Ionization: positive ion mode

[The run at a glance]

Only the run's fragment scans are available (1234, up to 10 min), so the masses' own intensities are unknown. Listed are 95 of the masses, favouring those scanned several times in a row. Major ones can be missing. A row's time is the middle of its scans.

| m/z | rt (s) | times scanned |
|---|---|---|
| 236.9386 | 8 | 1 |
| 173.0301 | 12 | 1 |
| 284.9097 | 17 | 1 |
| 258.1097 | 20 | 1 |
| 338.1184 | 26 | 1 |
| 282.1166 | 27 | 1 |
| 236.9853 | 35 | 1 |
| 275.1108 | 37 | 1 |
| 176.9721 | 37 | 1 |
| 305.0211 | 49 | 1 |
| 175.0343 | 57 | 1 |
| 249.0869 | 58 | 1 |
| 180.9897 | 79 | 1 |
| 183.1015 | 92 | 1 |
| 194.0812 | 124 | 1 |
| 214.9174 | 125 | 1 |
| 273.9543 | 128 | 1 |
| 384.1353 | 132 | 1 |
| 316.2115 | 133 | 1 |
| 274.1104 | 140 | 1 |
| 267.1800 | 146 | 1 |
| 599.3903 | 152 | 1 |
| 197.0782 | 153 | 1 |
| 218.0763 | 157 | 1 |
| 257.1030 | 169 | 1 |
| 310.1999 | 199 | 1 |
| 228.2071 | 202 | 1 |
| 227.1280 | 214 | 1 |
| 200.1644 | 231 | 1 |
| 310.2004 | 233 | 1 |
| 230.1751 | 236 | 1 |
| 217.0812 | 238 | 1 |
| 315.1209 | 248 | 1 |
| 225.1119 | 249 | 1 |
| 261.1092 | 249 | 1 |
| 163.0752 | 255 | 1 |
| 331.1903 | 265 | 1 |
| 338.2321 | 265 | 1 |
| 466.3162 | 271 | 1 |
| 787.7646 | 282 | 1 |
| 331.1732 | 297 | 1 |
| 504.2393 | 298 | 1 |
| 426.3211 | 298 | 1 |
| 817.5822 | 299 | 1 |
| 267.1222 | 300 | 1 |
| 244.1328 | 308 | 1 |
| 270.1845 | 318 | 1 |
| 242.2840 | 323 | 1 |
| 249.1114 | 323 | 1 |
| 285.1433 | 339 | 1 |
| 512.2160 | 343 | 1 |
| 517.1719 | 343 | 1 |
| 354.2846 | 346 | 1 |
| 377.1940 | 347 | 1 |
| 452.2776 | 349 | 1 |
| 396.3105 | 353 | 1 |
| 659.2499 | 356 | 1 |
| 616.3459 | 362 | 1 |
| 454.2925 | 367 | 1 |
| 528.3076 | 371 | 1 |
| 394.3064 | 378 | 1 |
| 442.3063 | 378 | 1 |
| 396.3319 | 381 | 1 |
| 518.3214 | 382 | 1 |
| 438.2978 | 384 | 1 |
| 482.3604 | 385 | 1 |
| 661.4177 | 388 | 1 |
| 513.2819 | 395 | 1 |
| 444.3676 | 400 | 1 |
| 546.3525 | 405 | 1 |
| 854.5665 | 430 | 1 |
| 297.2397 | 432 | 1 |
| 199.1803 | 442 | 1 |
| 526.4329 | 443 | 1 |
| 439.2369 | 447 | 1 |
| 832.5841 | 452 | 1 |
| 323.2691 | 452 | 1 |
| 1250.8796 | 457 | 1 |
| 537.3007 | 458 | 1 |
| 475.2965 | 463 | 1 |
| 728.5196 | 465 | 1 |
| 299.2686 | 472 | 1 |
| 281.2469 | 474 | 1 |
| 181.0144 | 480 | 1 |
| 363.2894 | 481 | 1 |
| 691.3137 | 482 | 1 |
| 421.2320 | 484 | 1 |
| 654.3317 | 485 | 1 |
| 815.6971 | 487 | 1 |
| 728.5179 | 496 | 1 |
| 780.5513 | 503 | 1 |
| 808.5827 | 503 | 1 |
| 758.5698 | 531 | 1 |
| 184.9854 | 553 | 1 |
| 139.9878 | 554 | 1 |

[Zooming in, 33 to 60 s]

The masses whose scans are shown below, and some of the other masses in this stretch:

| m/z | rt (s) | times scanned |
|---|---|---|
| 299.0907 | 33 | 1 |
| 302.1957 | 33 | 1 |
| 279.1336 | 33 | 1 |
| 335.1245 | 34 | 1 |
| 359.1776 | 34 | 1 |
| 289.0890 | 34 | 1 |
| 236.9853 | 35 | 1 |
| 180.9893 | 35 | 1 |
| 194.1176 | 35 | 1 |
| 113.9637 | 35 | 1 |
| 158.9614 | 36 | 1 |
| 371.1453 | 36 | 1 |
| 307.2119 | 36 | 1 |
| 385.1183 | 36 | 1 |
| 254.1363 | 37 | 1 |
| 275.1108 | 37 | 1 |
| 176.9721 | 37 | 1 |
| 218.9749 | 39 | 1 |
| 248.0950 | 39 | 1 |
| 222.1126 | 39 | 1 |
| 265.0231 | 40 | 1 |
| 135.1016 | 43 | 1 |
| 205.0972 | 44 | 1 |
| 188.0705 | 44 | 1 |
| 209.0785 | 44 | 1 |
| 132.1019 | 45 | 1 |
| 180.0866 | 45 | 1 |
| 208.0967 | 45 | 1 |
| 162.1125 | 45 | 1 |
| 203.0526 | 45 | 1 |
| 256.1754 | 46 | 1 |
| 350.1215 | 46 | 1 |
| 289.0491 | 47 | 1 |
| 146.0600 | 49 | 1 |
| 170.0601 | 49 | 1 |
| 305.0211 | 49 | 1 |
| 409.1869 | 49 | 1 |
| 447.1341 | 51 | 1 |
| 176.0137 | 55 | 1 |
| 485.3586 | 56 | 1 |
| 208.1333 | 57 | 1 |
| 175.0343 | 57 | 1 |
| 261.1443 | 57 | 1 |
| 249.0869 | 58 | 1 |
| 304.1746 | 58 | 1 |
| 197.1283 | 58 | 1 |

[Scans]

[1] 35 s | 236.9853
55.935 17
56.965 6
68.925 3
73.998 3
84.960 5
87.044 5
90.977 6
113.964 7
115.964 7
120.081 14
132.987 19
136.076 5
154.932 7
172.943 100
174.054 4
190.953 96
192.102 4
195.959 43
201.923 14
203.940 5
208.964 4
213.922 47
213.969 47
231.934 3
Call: Reads as inorganic or metal-containing ion. Confidence 0.80.

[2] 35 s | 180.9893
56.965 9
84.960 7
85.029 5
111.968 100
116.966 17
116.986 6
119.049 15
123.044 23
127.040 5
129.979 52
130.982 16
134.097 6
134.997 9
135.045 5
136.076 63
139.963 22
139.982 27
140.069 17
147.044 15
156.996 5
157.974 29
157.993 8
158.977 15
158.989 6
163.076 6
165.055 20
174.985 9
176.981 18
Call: Reads as inorganic or metal-containing ion. Confidence 0.80.

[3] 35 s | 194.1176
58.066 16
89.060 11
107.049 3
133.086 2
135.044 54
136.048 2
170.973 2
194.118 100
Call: [M]+ of C11H16NO2; best candidate, uncertain: (4-carboxyphenyl)methyl-trimethylazanium, C[N+](C)(C)Cc1ccc(C(=O)O)cc1. Confidence 0.56.
Annotated peaks:
194.118 C11H16NO2+ precursor
135.044 C8H7O2+ loss of C3H9N
107.049 C7H7O+ loss of C4H9NO
58.066 C3H8N+
Ranked candidates for C11H16NO2 [M]+:
(4-carboxyphenyl)methyl-trimethylazanium, C[N+](C)(C)Cc1ccc(C(=O)O)cc1 0.56
(3-carboxyphenyl)methyl-trimethylazanium, C[N+](C)(C)Cc1cccc(C(=O)O)c1 0.06
not listed 0.38

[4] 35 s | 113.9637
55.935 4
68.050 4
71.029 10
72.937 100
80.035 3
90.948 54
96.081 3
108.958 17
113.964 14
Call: Probably not a sample metabolite as such: iron adduct ion, FeC2H4NO+. Confidence 0.97.

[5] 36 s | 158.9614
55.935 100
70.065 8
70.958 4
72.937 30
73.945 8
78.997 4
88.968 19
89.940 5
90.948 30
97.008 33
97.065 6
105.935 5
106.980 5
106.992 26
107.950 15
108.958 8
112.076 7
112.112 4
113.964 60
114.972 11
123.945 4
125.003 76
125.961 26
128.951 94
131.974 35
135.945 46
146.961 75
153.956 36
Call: Reads as salt cluster ion. Confidence 0.80.

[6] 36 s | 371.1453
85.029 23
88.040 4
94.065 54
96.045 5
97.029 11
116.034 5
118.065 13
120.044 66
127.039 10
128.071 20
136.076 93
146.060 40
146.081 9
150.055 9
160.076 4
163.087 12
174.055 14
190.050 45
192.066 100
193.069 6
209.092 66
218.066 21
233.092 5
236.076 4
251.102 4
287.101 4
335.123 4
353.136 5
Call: C16H23N2O8+; most likely C16H22N2O8 as [M+H]+. No structure assigned. Confidence 0.99.
Annotated peaks:
353.136 C16H21N2O7+ loss of H2O
335.123 C16H19N2O6+ loss of 2 H2O
251.102 C12H15N2O4+
233.092 C12H13N2O3+
218.066 C8H12NO6+
209.092 C10H13N2O3+
192.066 C10H10NO3+
190.050 C10H8NO3+
174.055 C10H8NO2+
163.087 C9H11N2O+
150.055 C8H8NO2+
146.081 C6H12NO3+
146.060 C9H8NO+
136.076 C8H10NO+
128.071 C6H10NO2+
127.039 C6H7O3+
120.044 C7H6NO+
118.065 C8H8N+
116.034 C4H6NO3+
97.029 C5H5O2+
96.045 C5H6NO+
94.065 C6H8N+
88.040 C3H6NO2+
85.029 C4H5O2+
Ranked candidates for C16H22N2O8 [M+H]+:
NC(CC(=O)c1ccccc1NC1OC(CO)C(O)C(O)C1O)C(=O)O 0.19
Nc1ccccc1C(=O)CC(NC1OC(CO)C(O)C(O)C1O)C(=O)O (in silico) 0.09
Nc1ccccc1C(=O)CC(NCC(=O)C(O)C(O)C(O)CO)C(=O)O (in silico) 0.03
not listed 0.69

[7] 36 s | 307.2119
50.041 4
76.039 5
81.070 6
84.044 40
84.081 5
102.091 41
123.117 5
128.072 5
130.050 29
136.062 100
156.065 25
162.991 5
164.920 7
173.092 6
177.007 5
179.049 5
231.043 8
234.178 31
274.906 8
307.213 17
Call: Low-mass fragments fit 102.091 C5H12NO+, 84.081 C5H10N+, 84.044 C4H6NO+, 81.070 C6H9+. Commonly read as 84.044 (glutamate or glutamine fragment), though other structures fit.

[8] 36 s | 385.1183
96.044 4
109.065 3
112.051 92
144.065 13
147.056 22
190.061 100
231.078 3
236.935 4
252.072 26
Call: Tentatively S-N6-succinyladenosine, O=C(O)CC(Nc1ncnc2c1ncn2C1OC(CO)C(O)C1O)C(=O)O or a related isomer (C14H17N5O8, [M+H]+). The selected precursor is its M+1 isotope peak. Confidence 0.58.

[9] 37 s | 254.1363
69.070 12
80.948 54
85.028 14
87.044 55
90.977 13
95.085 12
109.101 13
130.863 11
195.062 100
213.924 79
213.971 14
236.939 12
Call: Tentative composition C11H21NNaO4+. Confidence 0.59.
Annotated peaks:
195.062 C8H12NaO4+ loss of C3H9N
109.101 C8H13+
95.085 C7H11+
87.044 C4H7O2+
85.028 C4H5O2+
69.070 C5H9+

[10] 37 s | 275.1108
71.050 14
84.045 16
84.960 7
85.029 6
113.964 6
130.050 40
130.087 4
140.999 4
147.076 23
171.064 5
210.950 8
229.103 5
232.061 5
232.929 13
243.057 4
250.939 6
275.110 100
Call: Tentative composition C11H16N4NaO3+. This ion alone may not settle the call. Confidence 0.62.
Annotated peaks:
275.110 C11H16N4NaO3+ precursor
171.064 C7H8N4Na+
147.076 C5H11N2O3+
130.087 C6H12NO2+
130.050 C5H8NO3+
85.029 C4H5O2+
84.045 C4H6NO+
71.050 C4H7O+

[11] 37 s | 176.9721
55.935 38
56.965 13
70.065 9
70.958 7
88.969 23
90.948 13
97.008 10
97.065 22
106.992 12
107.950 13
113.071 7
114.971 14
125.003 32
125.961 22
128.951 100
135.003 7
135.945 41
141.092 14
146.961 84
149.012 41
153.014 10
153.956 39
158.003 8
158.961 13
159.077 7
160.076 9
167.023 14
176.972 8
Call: Reads as inorganic or metal-containing ion. Confidence 0.80.

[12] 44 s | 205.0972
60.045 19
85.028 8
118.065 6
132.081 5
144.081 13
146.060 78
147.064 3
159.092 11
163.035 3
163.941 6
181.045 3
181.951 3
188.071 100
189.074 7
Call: C11H12N2O2, seen as [M+H]+. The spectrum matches Tryptophan, NC(Cc1c[nH]c2ccccc12)C(=O)O (MSI level 2). Alternative with the same formula: O=C(O)CNCc1c[nH]c2ccccc12.
Annotated peaks:
188.071 C11H10NO2+ loss of NH3
159.092 C10H11N2+ loss of CH2O2
146.060 C9H8NO+ loss of C2H5NO
144.081 C10H10N+ loss of CH3NO2
132.081 C9H10N+ loss of C2H3NO2
118.065 C8H8N+ loss of C3H5NO2

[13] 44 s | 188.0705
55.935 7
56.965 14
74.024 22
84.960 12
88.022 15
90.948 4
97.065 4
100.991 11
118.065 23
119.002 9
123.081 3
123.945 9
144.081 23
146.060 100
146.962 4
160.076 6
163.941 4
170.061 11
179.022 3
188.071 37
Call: Comes out with scan 12, and the two masses fit one molecule, C11H12N2O2, as [M+H]+ there and [M+H-NH3]+ here. So this ion is probably C11H10NO2+.
Annotated peaks:
188.071 C11H10NO2+ precursor
160.076 C10H10NO+ loss of CO
146.060 C9H8NO+ loss of C2H2O
144.081 C10H10N+ loss of CO2
118.065 C8H8N+ loss of C3H2O2
74.024 C2H4NO2+

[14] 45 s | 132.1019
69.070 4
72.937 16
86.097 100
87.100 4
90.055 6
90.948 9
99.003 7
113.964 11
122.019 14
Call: C6H14NO2+; most likely C6H13NO2 as [M+H]+. No structure assigned. Confidence 0.98. Class: Carboxylic acids and derivatives.
Annotated peaks:
90.055 C3H8NO2+ loss of C3H6
86.097 C5H12N+ loss of CH2O2
69.070 C5H9+ loss of CH5NO2
Ranked candidates for C6H13NO2 [M+H]+:
Leucine, CC(C)CC(N)C(=O)O 0.29
Isoleucine, CCC(C)C(N)C(=O)O 0.12
Norleucine, CCCCC(N)C(=O)O 0.05
not listed 0.54

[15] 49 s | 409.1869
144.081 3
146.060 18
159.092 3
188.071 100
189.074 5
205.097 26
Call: The ion is C22H25N4O4+. Confidence 0.99. Class: Indoles and derivatives.
Annotated peaks:
205.097 C11H13N2O2+
188.071 C11H10NO2+
146.060 C9H8NO+

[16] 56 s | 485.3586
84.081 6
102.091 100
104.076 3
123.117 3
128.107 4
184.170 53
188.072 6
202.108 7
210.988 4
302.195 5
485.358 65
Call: C26H49N2O6+; most likely C26H48N2O6 as [M+H]+. No structure assigned. Confidence 0.97.
Annotated peaks:
485.358 C26H49N2O6+ precursor
202.108 C9H16NO4+
184.170 C11H22NO+
128.107 C7H14NO+
102.091 C5H12NO+
84.081 C5H10N+
Ranked candidates for C26H48N2O6 [M+H]+:
CC1(C)CC(OC(=O)CCC(=O)OC2CC(C)(C)N(CCO)C(C)(C)C2)CC(C)(C)N1CCO 0.49
CCON1C(C)(C)CC(OC(=O)CCC(=O)OC2CC(C)(C)N(OCC)C(C)(C)C2)CC1(C)C 0.05
not listed 0.46

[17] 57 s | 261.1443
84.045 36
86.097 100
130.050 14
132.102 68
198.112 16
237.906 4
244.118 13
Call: [M+H]+ of gamma-Glutamylleucine (C11H20N2O5); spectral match. CC(C)CC(N=C(O)CCC(N)C(=O)O)C(=O)O Stereochemistry is not determined. (Carboxylic acids and derivatives).
Annotated peaks:
244.118 C11H18NO5+ loss of NH3
198.112 C10H16NO3+ loss of CH5NO2
132.102 C6H14NO2+
130.050 C5H8NO3+
86.097 C5H12N+
84.045 C4H6NO+

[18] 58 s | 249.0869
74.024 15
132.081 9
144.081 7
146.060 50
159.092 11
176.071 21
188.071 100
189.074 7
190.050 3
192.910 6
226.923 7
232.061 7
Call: C12H13N2O4+; most likely C12H12N2O4 as [M+H]+. No structure assigned. Confidence 0.97.
Annotated peaks:
232.061 C12H10NO4+ loss of NH3
188.071 C11H10NO2+ loss of CH3NO2
176.071 C10H10NO2+ loss of C2H3NO2
159.092 C10H11N2+ loss of C2H2O4
146.060 C9H8NO+
144.081 C10H10N+
132.081 C9H10N+
74.024 C2H4NO2+
Ranked candidates for C12H12N2O4 [M+H]+:
3-(2-amino-2-carboxyethyl)indole-1-carboxylic acid, NC(Cc1cn(C(=O)O)c2ccccc12)C(=O)O 0.35
2-(carboxyamino)-3-(1H-indol-3-yl)propanoic acid, O=C(O)NC(Cc1c[nH]c2ccccc12)C(=O)O 0.14
not listed 0.51

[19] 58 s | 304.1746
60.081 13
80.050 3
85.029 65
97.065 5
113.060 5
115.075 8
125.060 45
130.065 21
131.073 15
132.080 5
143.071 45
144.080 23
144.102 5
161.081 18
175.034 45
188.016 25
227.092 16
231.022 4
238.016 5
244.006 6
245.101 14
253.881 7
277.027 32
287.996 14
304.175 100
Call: Lipid: CAR 7:1;O2 (C14H25NO6, [M+H]+).
Annotated peaks:
304.175 C14H26NO6+ precursor
227.092 C11H15O5+
161.081 C7H13O4+
144.102 C7H14NO2+
144.080 C10H10N+
143.071 C7H11O3+
132.080 C9H10N+
131.073 C9H9N+•
130.065 C9H8N+
125.060 C7H9O2+
115.075 C6H11O2+
113.060 C6H9O2+
97.065 C6H9O+
85.029 C4H5O2+
80.050 C5H6N+
60.081 C3H10N+

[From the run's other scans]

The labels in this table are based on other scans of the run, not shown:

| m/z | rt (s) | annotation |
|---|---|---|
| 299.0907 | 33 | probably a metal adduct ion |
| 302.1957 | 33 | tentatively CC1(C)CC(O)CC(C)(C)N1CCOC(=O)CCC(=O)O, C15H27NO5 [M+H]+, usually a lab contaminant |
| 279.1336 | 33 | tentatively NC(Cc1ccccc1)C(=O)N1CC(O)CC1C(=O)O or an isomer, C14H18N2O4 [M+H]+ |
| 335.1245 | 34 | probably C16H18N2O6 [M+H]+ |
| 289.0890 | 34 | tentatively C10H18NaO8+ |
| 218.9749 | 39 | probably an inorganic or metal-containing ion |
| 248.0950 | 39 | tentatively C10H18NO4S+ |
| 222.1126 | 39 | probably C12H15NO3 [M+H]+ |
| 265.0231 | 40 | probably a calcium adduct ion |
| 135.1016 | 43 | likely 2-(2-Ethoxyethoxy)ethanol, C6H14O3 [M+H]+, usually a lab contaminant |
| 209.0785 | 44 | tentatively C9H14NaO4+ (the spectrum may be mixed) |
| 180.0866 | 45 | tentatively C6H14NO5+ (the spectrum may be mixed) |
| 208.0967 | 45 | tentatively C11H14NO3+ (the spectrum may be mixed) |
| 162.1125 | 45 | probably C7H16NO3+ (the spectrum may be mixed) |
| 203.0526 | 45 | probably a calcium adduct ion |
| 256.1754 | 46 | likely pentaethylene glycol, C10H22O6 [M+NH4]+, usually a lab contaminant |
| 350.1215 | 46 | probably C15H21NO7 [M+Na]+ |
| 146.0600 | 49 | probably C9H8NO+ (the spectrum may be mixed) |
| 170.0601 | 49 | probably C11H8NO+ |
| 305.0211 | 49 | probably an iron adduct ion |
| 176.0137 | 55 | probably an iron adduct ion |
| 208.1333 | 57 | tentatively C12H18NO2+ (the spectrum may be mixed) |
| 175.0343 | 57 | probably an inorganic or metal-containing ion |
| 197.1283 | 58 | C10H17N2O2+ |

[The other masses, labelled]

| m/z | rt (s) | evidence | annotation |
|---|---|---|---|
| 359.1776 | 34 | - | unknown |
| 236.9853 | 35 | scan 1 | probably an inorganic or metal-containing ion |
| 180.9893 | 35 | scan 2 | probably an inorganic or metal-containing ion |
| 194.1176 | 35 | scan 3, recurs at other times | tentatively (4-carboxyphenyl)methyl-trimethylazanium, C11H16NO2 [M]+, usually a lab contaminant (perhaps background, or a peak's tail) |
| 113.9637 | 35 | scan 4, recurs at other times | probably an iron adduct ion (perhaps background, or a peak's tail) |
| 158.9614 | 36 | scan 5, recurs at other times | probably a salt cluster ion (perhaps background, or a peak's tail) |
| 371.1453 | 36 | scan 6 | probably C16H22N2O8 [M+H]+ |
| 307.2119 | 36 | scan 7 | unknown |
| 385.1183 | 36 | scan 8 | perhaps an isotope peak of C14H18N5O8+ |
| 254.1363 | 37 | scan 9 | tentatively C11H21NNaO4+ |
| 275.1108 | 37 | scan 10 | tentatively C11H16N4NaO3+ |
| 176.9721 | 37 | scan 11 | probably an inorganic or metal-containing ion |
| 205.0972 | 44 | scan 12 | putatively Tryptophan or an isomer, C11H12N2O2 [M+H]+ |
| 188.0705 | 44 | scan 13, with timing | probably [M+H-NH3]+ of the molecule that gives 205.0972 (putatively Tryptophan or an isomer) |
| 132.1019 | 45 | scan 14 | probably C6H13NO2 [M+H]+ |
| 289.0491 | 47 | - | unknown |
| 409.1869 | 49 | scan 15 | C22H25N4O4+ |
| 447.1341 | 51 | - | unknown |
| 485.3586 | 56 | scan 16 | probably C26H48N2O6 [M+H]+ |
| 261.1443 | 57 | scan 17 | putatively gamma-Glutamylleucine or an isomer, C11H20N2O5 [M+H]+ |
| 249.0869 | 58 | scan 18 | probably C12H12N2O4 [M+H]+ |
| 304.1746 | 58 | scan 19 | CAR 7:1;O2, C14H25NO6 [M+H]+ |

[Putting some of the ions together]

- At 44 s, 2 masses probably come from one molecule, putatively Tryptophan or an isomer (C11H12N2O2): 205.0972 [M+H]+ and 188.0705 [M+H-NH3]+.